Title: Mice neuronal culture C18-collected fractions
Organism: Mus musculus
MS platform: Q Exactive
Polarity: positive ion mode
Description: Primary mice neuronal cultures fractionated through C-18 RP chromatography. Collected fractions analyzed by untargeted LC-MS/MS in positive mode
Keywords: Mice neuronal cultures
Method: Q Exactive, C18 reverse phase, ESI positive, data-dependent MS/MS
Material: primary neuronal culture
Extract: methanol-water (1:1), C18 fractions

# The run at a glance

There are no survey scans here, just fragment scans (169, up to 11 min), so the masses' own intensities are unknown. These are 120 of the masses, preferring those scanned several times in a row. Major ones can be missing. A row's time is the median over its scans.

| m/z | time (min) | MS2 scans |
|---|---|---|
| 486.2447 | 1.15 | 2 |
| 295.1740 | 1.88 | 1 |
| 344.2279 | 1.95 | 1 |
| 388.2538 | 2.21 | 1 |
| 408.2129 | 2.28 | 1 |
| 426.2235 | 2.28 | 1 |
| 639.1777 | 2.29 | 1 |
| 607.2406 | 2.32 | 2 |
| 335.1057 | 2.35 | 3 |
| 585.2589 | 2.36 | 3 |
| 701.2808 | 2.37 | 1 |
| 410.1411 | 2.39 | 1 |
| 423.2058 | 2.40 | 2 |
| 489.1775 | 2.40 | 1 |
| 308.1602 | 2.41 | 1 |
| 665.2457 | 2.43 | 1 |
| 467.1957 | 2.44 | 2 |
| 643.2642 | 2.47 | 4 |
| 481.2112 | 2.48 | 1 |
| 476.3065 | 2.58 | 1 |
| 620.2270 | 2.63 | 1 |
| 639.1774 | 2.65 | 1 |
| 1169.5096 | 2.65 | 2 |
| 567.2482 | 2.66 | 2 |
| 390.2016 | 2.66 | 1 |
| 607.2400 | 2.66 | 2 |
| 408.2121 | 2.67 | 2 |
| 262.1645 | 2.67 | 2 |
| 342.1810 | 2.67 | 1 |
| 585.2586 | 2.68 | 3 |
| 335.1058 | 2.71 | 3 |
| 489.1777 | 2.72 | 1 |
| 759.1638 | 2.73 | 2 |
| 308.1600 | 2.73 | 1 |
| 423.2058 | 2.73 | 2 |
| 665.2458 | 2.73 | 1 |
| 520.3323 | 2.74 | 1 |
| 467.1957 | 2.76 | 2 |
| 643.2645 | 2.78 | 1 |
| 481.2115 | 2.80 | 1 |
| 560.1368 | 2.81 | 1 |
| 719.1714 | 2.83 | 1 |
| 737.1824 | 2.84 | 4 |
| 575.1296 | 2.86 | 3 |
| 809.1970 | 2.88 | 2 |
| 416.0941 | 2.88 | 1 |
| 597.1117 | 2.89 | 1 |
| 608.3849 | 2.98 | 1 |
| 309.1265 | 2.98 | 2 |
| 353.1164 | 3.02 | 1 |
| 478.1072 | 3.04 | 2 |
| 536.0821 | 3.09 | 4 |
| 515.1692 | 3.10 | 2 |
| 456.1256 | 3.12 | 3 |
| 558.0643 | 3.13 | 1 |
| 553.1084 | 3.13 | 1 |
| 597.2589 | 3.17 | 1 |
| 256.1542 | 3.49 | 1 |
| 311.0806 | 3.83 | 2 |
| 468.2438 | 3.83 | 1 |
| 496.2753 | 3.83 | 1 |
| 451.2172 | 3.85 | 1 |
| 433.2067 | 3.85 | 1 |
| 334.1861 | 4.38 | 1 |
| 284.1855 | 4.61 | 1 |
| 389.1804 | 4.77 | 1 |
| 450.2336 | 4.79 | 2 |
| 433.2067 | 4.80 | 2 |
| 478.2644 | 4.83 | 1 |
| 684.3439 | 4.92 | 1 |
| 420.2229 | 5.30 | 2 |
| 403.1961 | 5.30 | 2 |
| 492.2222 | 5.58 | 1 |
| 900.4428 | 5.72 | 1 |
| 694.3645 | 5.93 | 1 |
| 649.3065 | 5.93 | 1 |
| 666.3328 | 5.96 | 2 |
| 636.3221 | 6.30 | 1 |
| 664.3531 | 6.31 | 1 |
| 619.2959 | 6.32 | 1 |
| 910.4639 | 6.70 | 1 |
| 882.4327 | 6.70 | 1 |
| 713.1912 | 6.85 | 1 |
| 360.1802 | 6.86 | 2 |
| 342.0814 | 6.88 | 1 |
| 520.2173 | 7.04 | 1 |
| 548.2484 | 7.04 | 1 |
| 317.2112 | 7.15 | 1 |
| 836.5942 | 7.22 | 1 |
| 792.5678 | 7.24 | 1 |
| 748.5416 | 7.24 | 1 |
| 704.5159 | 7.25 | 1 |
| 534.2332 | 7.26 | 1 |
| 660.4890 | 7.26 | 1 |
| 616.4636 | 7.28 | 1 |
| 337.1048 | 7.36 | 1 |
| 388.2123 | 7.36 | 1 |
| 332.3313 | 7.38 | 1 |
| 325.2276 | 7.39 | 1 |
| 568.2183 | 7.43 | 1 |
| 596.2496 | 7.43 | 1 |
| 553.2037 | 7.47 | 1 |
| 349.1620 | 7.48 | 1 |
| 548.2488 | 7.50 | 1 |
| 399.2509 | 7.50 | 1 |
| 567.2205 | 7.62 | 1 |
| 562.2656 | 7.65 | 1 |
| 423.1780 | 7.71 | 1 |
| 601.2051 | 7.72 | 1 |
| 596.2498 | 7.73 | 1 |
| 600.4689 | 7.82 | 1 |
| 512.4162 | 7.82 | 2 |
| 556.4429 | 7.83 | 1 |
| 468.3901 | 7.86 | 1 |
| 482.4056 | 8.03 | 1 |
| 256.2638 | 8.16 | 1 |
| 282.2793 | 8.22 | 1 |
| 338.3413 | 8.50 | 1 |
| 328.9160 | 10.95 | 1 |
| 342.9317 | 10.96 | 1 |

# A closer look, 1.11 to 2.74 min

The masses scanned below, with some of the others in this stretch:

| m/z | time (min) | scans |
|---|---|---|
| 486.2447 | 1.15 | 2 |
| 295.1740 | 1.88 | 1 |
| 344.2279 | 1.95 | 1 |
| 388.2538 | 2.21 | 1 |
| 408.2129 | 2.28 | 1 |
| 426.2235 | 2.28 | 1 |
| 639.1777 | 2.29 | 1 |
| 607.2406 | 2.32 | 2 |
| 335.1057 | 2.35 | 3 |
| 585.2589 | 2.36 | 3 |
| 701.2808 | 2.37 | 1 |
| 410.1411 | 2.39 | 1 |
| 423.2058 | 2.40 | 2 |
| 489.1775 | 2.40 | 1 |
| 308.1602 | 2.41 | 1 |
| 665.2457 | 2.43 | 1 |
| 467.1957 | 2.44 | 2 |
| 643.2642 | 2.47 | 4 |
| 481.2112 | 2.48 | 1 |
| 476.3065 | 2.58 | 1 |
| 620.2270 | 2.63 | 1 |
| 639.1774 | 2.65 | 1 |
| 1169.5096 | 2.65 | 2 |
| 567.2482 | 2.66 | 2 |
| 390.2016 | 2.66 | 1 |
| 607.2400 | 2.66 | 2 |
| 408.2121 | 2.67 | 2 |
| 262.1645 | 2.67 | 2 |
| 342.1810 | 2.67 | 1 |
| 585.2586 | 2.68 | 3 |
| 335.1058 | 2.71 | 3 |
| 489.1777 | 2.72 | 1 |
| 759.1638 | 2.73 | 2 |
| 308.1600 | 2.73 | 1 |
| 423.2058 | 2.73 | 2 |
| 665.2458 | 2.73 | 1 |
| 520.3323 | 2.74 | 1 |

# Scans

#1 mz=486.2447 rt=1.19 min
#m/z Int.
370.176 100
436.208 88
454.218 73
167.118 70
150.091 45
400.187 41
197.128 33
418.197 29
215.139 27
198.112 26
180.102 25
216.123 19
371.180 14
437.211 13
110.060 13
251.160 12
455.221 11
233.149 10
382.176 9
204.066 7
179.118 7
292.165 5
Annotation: Mass differences fit CH4O to 454.218. Likely formula C22H35N3O9 ([M+H]+, ion C22H36N3O9+).

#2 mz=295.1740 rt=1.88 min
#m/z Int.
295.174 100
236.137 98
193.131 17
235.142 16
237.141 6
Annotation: Ion formula probably C12H24N4NaO3+.

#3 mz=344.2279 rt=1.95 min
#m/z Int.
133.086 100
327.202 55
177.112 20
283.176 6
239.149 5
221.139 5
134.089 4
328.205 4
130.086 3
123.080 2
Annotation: C14H30O8, seen as [M+NH4]+; assigned to heptaethylene glycol, OCCOCCOCCOCCOCCOCCOCCO. Class: Organooxygen compounds.
Structure candidates for C14H30O8 [M+NH4]+, most likely first: heptaethylene glycol, OCCOCCOCCOCCOCCOCCOCCO 0.99; not listed 0.01

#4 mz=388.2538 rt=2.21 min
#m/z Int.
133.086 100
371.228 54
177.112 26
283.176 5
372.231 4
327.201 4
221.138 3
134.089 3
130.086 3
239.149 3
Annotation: C16H34O9, seen as [M+NH4]+; assigned to Octaethylene glycol, OCCOCCOCCOCCOCCOCCOCCOCCO. Class: Organooxygen compounds.
Structure candidates for C16H34O9 [M+NH4]+, most likely first: Octaethylene glycol, OCCOCCOCCOCCOCCOCCOCCOCCO 0.91; not listed 0.09

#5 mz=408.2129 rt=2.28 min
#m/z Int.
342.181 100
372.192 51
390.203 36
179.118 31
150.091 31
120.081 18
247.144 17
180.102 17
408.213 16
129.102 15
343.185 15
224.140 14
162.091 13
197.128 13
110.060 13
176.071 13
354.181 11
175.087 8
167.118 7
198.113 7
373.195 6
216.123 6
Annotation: Ion formula probably C20H30N3O6+. Another ion of the same compound would help confirm this.

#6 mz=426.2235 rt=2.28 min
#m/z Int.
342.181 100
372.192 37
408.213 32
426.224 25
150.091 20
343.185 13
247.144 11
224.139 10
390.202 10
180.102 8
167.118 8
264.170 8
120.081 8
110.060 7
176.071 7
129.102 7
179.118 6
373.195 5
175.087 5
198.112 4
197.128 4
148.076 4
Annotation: Mass differences fit H2O to 408.213, 3 H2O to 372.192. Likely formula C20H31N3O7 ([M+H]+, ion C20H32N3O7+).

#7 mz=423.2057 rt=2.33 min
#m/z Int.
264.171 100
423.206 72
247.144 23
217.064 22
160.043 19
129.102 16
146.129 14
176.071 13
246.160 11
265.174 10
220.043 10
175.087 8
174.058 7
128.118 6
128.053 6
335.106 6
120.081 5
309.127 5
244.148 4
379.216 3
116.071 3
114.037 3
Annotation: Likely formula C20H30N4O4S ([M+H]+, ion C20H31N4O4S+). Class: Carboxylic acids and derivatives.
Structure candidates for C20H30N4O4S [M+H]+, most likely first: CC1(C)SC(C(NC(=O)Cc2ccccc2)C(=O)NCCCCN)NC1C(=O)O (in silico) 0.19; ampicilloyl-butylamine, CCCCNC(=O)C(NC(=O)C(N)c1ccccc1)C1NC(C(=O)O)C(C)(C)S1 0.08; not listed 0.73

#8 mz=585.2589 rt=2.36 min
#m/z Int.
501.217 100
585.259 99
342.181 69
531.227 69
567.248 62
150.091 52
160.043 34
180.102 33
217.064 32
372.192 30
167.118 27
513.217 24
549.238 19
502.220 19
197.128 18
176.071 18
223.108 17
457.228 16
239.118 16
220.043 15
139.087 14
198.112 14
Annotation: Mass differences fit H2O to 567.248, 2 H2O to 549.238, 3 H2O to 531.227. Likely formula C26H40N4O9S ([M+H]+, ion C26H41N4O9S+).
Structure candidates for C26H40N4O9S [M+H]+, most likely first: CC1(C)SC(C(NC(=O)Cc2ccccc2)C(=O)NCCCCNCC(=O)C(O)C(O)C(O)CO)NC1C(=O)O (in silico) 0.17; not listed 0.83

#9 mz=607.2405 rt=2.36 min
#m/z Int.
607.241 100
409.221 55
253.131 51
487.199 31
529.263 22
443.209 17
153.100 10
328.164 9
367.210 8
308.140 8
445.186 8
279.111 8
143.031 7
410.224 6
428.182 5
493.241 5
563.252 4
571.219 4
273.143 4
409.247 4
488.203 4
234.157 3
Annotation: Comes out with scan 8, and together they fit one molecule, C26H40N4O9S, as [M+H]+ there and [M+Na]+ here. The ion is then C26H40N4NaO9S+.

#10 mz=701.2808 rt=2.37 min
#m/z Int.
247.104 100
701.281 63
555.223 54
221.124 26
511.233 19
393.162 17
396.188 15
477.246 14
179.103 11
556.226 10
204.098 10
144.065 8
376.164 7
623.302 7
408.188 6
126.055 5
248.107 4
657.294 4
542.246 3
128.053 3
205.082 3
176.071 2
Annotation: Mass differences fit C6H10O4 to 555.223. By mass alone: 144.065 C6H10NO3+, 126.055 C6H8NO2+. Ranked ion formulas (unconfirmed): C37H41N4O10+ 0.13. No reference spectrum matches.

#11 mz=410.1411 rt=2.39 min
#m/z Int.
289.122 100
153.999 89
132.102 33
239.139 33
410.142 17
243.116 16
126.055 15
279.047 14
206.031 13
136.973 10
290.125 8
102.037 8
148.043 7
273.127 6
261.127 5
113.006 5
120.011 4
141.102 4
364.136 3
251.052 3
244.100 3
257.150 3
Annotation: Ion formula probably C15H28N3O6S2+.

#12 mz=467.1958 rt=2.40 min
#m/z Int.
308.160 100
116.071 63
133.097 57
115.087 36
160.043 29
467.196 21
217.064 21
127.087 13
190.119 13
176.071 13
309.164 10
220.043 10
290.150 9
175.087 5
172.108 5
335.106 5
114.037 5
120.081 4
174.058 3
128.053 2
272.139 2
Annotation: Likely formula C21H30N4O6S ([M+H]+, ion C21H31N4O6S+). Class: Carboxylic acids and derivatives.
Structure candidates for C21H30N4O6S [M+H]+, most likely first: CC1(C)SC(C(NC(=O)Cc2ccccc2)C(=O)NCCCC(N)C(=O)O)NC1C(=O)O (in silico) 0.22; not listed 0.78

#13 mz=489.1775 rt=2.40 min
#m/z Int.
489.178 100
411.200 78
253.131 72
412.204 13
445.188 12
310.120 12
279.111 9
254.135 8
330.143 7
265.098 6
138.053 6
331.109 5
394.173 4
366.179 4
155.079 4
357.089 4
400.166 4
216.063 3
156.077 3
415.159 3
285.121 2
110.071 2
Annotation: Elutes with scan 12, and together they fit one molecule, C21H30N4O6S, as [M+H]+ there and [M+Na]+ here. The ion is then C21H30N4NaO6S+.

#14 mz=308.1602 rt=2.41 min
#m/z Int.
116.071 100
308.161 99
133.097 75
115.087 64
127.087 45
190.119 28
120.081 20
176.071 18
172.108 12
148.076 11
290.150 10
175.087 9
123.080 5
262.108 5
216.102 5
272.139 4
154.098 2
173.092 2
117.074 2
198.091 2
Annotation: Composition C15H22N3O4+; not identified further. Class: Carboxylic acids and derivatives.

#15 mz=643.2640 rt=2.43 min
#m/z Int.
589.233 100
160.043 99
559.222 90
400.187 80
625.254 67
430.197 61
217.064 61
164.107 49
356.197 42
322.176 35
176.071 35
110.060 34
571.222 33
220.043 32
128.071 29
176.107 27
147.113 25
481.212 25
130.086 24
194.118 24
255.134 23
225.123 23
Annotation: Best formula C33H39FN2O10 as [M+H]+; not identified further.

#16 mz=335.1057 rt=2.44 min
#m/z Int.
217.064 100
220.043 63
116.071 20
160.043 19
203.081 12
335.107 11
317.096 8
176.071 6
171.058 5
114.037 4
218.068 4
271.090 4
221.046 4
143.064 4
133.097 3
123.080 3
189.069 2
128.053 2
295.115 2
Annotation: Neutral formula C16H18N2O4S ([M+H]+); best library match Penicillin G, SMILES CC1(C)SC2C(N=C(O)Cc3ccccc3)C(=O)N2C1C(=O)O. (Organic acids and derivatives / Carboxylic acids and derivatives)

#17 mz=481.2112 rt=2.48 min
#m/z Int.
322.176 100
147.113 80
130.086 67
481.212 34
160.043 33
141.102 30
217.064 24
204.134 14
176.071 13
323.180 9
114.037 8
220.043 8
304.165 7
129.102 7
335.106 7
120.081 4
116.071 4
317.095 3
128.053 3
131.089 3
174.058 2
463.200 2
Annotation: Tentatively penicilloyl polylysine, CC1(C)SC(C(NC(=O)Cc2ccccc2)C(=O)NCCCCC(N)C(=O)O)NC1C(=O)O (C22H32N4O6S, [M+H]+). Class: Carboxylic acids and derivatives.
Structure candidates for C22H32N4O6S [M+H]+, most likely first: penicilloyl polylysine, CC1(C)SC(C(NC(=O)Cc2ccccc2)C(=O)NCCCCC(N)C(=O)O)NC1C(=O)O 0.52; not listed 0.48

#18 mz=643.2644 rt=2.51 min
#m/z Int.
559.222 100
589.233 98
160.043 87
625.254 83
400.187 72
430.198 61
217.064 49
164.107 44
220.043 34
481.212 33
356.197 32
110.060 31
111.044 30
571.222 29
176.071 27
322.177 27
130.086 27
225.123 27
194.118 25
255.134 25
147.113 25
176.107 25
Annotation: Mass differences fit H2O to 625.254, 3 H2O to 589.233, C6H10O5 to 481.212. By mass alone: 164.107 C10H14NO+, 147.113 C6H15N2O2+, 130.086 C6H12NO2+, 111.044 C6H7O2+, 110.060 C6H8NO+. Ranked ion formulas (unconfirmed): C34H41F2N2O6S+ 0.49; C33H40FN2O10+ 0.49. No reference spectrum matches.

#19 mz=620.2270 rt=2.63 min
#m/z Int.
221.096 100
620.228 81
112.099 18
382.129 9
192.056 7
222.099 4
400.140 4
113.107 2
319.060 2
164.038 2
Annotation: Ranked ion formulas (unconfirmed): C29H38N3O10S+ 0.15. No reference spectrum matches.

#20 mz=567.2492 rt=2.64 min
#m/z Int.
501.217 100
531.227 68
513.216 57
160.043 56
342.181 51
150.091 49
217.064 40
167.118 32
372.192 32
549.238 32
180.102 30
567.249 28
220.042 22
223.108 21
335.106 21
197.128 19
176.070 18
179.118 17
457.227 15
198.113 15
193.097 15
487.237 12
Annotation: Mass differences fit H2O to 549.238, 2 H2O to 531.227, 3 H2O to 513.216. Likely formula C26H38N4O8S ([M+H]+, ion C26H39N4O8S+).

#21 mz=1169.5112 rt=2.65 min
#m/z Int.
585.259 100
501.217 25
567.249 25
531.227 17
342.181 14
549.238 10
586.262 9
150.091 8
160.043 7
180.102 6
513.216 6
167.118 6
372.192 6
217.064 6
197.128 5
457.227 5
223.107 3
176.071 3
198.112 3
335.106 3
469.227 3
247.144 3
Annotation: Ion formula probably C52H81N8O18S2+. Another ion of the same compound would help confirm this. Much of the strong signal is not assigned to this ion.

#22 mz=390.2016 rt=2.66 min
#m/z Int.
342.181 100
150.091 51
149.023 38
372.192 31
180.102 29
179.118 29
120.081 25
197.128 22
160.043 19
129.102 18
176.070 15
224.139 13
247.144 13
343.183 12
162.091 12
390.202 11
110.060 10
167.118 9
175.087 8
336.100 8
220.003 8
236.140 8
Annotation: The ion is best explained as C20H28N3O5+.

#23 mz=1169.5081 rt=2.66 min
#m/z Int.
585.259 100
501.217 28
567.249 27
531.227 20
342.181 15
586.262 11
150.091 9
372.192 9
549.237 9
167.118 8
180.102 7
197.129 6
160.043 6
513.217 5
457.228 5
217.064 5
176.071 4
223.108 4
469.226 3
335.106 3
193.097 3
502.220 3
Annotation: Ion formula probably C52H81N8O18S2+. Another ion of the same compound would help confirm this. Much of the strong signal is not assigned to this ion.

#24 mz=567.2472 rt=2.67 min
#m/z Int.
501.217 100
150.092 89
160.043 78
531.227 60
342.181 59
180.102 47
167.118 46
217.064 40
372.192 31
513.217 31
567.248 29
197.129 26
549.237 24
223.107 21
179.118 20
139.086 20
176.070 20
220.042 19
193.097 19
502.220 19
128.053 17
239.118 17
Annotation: Mass differences fit H2O to 549.237, 2 H2O to 531.227, 3 H2O to 513.217. Likely formula C26H38N4O8S ([M+H]+, ion C26H39N4O8S+).

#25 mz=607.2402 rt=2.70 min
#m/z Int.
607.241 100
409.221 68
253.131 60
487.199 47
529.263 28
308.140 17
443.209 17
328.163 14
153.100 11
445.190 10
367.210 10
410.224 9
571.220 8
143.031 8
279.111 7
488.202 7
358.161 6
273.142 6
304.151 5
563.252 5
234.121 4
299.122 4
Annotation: Mass differences fit 2 H2O to 571.220. Likely formula C26H40N4O9S ([M+Na]+, ion C26H40N4NaO9S+). Another ion of the same compound would help confirm this.

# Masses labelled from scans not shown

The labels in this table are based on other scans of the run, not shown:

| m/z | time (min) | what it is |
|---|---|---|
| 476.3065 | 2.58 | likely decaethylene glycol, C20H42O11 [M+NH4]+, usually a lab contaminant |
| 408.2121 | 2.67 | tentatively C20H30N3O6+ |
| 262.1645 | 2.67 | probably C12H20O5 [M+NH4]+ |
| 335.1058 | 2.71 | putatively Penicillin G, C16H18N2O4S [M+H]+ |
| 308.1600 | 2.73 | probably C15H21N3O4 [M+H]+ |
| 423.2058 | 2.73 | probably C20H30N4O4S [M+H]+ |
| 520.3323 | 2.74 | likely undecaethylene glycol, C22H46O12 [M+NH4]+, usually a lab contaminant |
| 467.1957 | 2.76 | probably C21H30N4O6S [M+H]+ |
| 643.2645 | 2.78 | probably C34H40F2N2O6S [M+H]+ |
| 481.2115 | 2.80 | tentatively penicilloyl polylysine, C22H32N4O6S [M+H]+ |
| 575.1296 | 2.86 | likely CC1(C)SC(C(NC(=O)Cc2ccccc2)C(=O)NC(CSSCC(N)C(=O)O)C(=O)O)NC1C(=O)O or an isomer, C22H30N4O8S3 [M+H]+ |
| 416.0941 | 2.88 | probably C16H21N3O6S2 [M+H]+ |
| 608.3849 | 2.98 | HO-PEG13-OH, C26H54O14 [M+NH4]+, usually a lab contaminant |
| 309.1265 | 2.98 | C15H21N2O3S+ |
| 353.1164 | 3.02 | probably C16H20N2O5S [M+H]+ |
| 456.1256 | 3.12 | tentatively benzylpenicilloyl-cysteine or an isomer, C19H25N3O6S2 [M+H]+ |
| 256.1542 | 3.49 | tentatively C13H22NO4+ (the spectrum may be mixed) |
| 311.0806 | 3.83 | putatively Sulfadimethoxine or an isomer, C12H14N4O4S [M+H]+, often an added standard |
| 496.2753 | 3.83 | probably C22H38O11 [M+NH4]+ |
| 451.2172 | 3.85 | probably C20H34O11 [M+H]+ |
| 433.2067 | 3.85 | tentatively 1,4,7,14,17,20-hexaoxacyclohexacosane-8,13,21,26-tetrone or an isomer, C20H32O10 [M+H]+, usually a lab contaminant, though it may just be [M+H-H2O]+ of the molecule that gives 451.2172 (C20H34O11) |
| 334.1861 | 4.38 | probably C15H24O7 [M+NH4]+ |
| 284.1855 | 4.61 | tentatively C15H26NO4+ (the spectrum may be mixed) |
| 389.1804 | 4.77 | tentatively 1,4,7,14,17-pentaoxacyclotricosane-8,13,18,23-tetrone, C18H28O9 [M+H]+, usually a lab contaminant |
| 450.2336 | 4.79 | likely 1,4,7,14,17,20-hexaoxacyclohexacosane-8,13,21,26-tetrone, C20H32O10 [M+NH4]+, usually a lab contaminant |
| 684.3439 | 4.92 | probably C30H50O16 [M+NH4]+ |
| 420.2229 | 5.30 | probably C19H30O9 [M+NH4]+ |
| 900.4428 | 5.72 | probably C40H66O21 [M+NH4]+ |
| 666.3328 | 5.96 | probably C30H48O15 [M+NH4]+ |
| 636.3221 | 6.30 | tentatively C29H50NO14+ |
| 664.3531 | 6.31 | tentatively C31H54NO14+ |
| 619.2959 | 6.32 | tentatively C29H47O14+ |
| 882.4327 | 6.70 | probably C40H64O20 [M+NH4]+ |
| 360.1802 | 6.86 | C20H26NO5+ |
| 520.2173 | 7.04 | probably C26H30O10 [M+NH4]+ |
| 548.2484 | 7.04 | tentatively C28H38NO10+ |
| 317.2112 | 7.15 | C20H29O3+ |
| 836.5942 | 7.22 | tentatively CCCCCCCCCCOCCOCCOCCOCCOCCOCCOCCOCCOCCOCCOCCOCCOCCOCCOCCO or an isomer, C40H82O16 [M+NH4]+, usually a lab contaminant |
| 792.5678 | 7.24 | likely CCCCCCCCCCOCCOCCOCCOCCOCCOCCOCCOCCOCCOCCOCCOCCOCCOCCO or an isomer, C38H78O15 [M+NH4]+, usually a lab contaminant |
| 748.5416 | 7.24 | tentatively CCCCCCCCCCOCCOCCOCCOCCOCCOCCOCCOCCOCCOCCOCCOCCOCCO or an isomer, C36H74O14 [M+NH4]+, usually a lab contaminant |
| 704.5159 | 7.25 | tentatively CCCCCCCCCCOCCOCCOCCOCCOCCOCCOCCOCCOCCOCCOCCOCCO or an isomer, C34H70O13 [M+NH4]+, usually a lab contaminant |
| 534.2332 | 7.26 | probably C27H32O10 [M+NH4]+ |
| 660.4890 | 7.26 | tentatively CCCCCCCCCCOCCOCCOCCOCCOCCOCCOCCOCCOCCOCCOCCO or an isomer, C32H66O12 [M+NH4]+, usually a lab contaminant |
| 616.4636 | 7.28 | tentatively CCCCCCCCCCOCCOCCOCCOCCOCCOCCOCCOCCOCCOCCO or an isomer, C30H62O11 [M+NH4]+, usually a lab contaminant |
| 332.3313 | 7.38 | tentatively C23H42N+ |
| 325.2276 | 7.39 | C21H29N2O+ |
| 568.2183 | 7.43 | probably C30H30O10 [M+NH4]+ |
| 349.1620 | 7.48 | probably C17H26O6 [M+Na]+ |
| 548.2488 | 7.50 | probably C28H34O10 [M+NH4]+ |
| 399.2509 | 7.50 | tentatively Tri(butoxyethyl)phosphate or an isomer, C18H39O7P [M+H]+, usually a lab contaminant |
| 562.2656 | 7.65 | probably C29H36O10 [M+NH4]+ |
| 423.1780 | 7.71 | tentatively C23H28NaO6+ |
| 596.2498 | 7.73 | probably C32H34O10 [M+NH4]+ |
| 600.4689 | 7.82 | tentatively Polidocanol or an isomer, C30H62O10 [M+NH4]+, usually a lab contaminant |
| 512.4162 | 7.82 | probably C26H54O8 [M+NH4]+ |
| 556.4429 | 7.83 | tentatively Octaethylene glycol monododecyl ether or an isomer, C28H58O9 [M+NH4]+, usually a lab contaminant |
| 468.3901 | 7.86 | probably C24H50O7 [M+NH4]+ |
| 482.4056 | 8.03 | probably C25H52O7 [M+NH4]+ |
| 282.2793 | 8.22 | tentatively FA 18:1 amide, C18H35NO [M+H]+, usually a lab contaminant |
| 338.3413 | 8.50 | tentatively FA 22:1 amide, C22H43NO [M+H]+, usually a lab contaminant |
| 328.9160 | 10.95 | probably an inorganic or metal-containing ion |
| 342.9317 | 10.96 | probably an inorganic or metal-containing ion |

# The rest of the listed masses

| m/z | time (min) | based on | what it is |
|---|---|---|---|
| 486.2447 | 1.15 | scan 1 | probably C22H35N3O9 [M+H]+ |
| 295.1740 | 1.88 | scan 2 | tentatively C12H24N4NaO3+ |
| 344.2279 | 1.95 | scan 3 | heptaethylene glycol, C14H30O8 [M+NH4]+, usually a lab contaminant |
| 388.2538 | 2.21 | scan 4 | Octaethylene glycol, C16H34O9 [M+NH4]+, usually a lab contaminant |
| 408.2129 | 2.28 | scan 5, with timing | probably [M+H-H2O]+ of the molecule that gives 426.2235 (C20H31N3O7) |
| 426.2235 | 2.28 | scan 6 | probably C20H31N3O7 [M+H]+ |
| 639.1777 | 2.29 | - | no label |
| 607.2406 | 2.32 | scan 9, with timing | probably [M+Na]+ of the molecule that gives 585.2589 (C26H40N4O9S) |
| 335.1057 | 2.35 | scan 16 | putatively Penicillin G, C16H18N2O4S [M+H]+ |
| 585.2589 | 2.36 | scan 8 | probably C26H40N4O9S [M+H]+ |
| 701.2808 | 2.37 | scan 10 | no label |
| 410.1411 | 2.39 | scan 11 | tentatively C15H28N3O6S2+ |
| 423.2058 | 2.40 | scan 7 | probably C20H30N4O4S [M+H]+ |
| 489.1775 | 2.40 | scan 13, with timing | probably [M+Na]+ of the molecule that gives 467.1957 (C21H30N4O6S) |
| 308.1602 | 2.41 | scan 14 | C15H22N3O4+ |
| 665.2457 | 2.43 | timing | probably [M+Na]+ of the molecule that gives 643.2642 (C33H39FN2O10) |
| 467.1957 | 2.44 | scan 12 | probably C21H30N4O6S [M+H]+ |
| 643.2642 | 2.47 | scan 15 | probably C33H39FN2O10 [M+H]+ |
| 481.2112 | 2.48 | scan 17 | tentatively penicilloyl polylysine, C22H32N4O6S [M+H]+ |
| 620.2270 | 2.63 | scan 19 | no label |
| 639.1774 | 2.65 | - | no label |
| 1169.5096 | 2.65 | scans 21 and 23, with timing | probably [2M+H]+ of the molecule that gives 607.2400 (C26H40N4O9S) |
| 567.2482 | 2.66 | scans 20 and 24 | probably C26H38N4O8S [M+H]+ |
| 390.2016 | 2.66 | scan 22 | C20H28N3O5+ |
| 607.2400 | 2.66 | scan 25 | probably C26H40N4O9S [M+Na]+ |
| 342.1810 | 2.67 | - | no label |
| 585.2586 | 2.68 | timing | probably [M+H]+ of the molecule that gives 607.2400 (C26H40N4O9S) |
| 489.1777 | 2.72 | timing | probably [M+Na]+ of the molecule that gives 467.1957 (C21H30N4O6S) |
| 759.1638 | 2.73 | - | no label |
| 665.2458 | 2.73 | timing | probably [M+Na]+ of the molecule that gives 643.2645 (C34H40F2N2O6S) |
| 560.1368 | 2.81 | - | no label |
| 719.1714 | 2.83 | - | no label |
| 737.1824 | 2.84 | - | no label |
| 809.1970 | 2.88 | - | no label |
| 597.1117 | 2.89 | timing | probably [M+Na]+ of the molecule that gives 575.1296 (C22H30N4O8S3) |
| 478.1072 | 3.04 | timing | probably [M+Na]+ of the molecule that gives 456.1256 (tentatively benzylpenicilloyl-cysteine or an isomer) |
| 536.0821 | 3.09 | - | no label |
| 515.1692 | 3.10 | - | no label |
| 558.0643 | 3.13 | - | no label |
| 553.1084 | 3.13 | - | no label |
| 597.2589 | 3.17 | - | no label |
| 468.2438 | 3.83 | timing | probably [M+NH4]+ of the molecule that gives 451.2172 (C20H34O11) |
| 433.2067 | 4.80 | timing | probably [M+H]+ of the molecule that gives 450.2336 (C20H32O10), usually a lab contaminant |
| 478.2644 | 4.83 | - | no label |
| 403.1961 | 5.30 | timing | probably [M+H]+ of the molecule that gives 420.2229 (C19H30O9) |
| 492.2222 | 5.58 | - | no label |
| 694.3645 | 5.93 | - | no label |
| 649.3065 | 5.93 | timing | probably [M+H]+ of the molecule that gives 666.3328 (C30H48O15) |
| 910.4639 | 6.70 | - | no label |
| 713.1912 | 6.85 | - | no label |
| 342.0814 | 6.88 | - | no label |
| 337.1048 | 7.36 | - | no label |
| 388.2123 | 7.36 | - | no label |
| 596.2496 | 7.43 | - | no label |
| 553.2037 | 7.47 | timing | probably [M+Na]+ of the molecule that gives 548.2488 (C28H34O10) |
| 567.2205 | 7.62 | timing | probably [M+Na]+ of the molecule that gives 562.2656 (C29H36O10) |
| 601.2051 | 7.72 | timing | probably [M+Na]+ of the molecule that gives 596.2498 (C32H34O10) |
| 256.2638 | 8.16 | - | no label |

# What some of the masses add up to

- At 2.28 min, 2 masses probably come from one molecule, C20H31N3O7: 426.2235 [M+H]+ and 408.2129 [M+H-H2O]+.
- At 2.36 min, 2 masses probably come from one molecule, C26H40N4O9S: 585.2589 [M+H]+ and 607.2406 [M+Na]+.
- At 2.44 min, 2 masses probably come from one molecule, C21H30N4O6S: 467.1957 [M+H]+ and 489.1775 [M+Na]+.
- At 2.47 min, 2 masses probably come from one molecule, C33H39FN2O10: 643.2642 [M+H]+ and 665.2457 [M+Na]+.
- At 2.66 min, 3 masses probably come from one molecule, C26H40N4O9S: 607.2400 [M+Na]+, 585.2586 [M+H]+ and 1169.5096 [2M+H]+.
- At 2.76 min, 2 masses probably come from one molecule, C21H30N4O6S: 467.1957 [M+H]+ and 489.1777 [M+Na]+.
- At 2.78 min, 2 masses probably come from one molecule, C34H40F2N2O6S: 643.2645 [M+H]+ and 665.2458 [M+Na]+.
- At 2.86 min, 2 masses probably come from one molecule, likely CC1(C)SC(C(NC(=O)Cc2ccccc2)C(=O)NC(CSSCC(N)C(=O)O)C(=O)O)NC1C(=O)O or an isomer (C22H30N4O8S3): 575.1296 [M+H]+ and 597.1117 [M+Na]+.
- At 3.12 min, 2 masses probably come from one molecule, tentatively benzylpenicilloyl-cysteine or an isomer (C19H25N3O6S2): 456.1256 [M+H]+ and 478.1072 [M+Na]+.
- At 3.85 min, 2 masses probably come from one molecule, C20H34O11: 451.2172 [M+H]+ and 468.2438 [M+NH4]+.
- At 4.79 min, 2 masses probably come from one molecule, likely 1,4,7,14,17,20-hexaoxacyclohexacosane-8,13,21,26-tetrone (C20H32O10), usually a lab contaminant: 450.2336 [M+NH4]+ and 433.2067 [M+H]+.
- At 5.30 min, 2 masses probably come from one molecule, C19H30O9: 420.2229 [M+NH4]+ and 403.1961 [M+H]+.
- At 5.96 min, 2 masses probably come from one molecule, C30H48O15: 666.3328 [M+NH4]+ and 649.3065 [M+H]+.
- At 7.50 min, 2 masses probably come from one molecule, C28H34O10: 548.2488 [M+NH4]+ and 553.2037 [M+Na]+.
- At 7.65 min, 2 masses probably come from one molecule, C29H36O10: 562.2656 [M+NH4]+ and 567.2205 [M+Na]+.
- At 7.73 min, 2 masses probably come from one molecule, C32H34O10: 596.2498 [M+NH4]+ and 601.2051 [M+Na]+.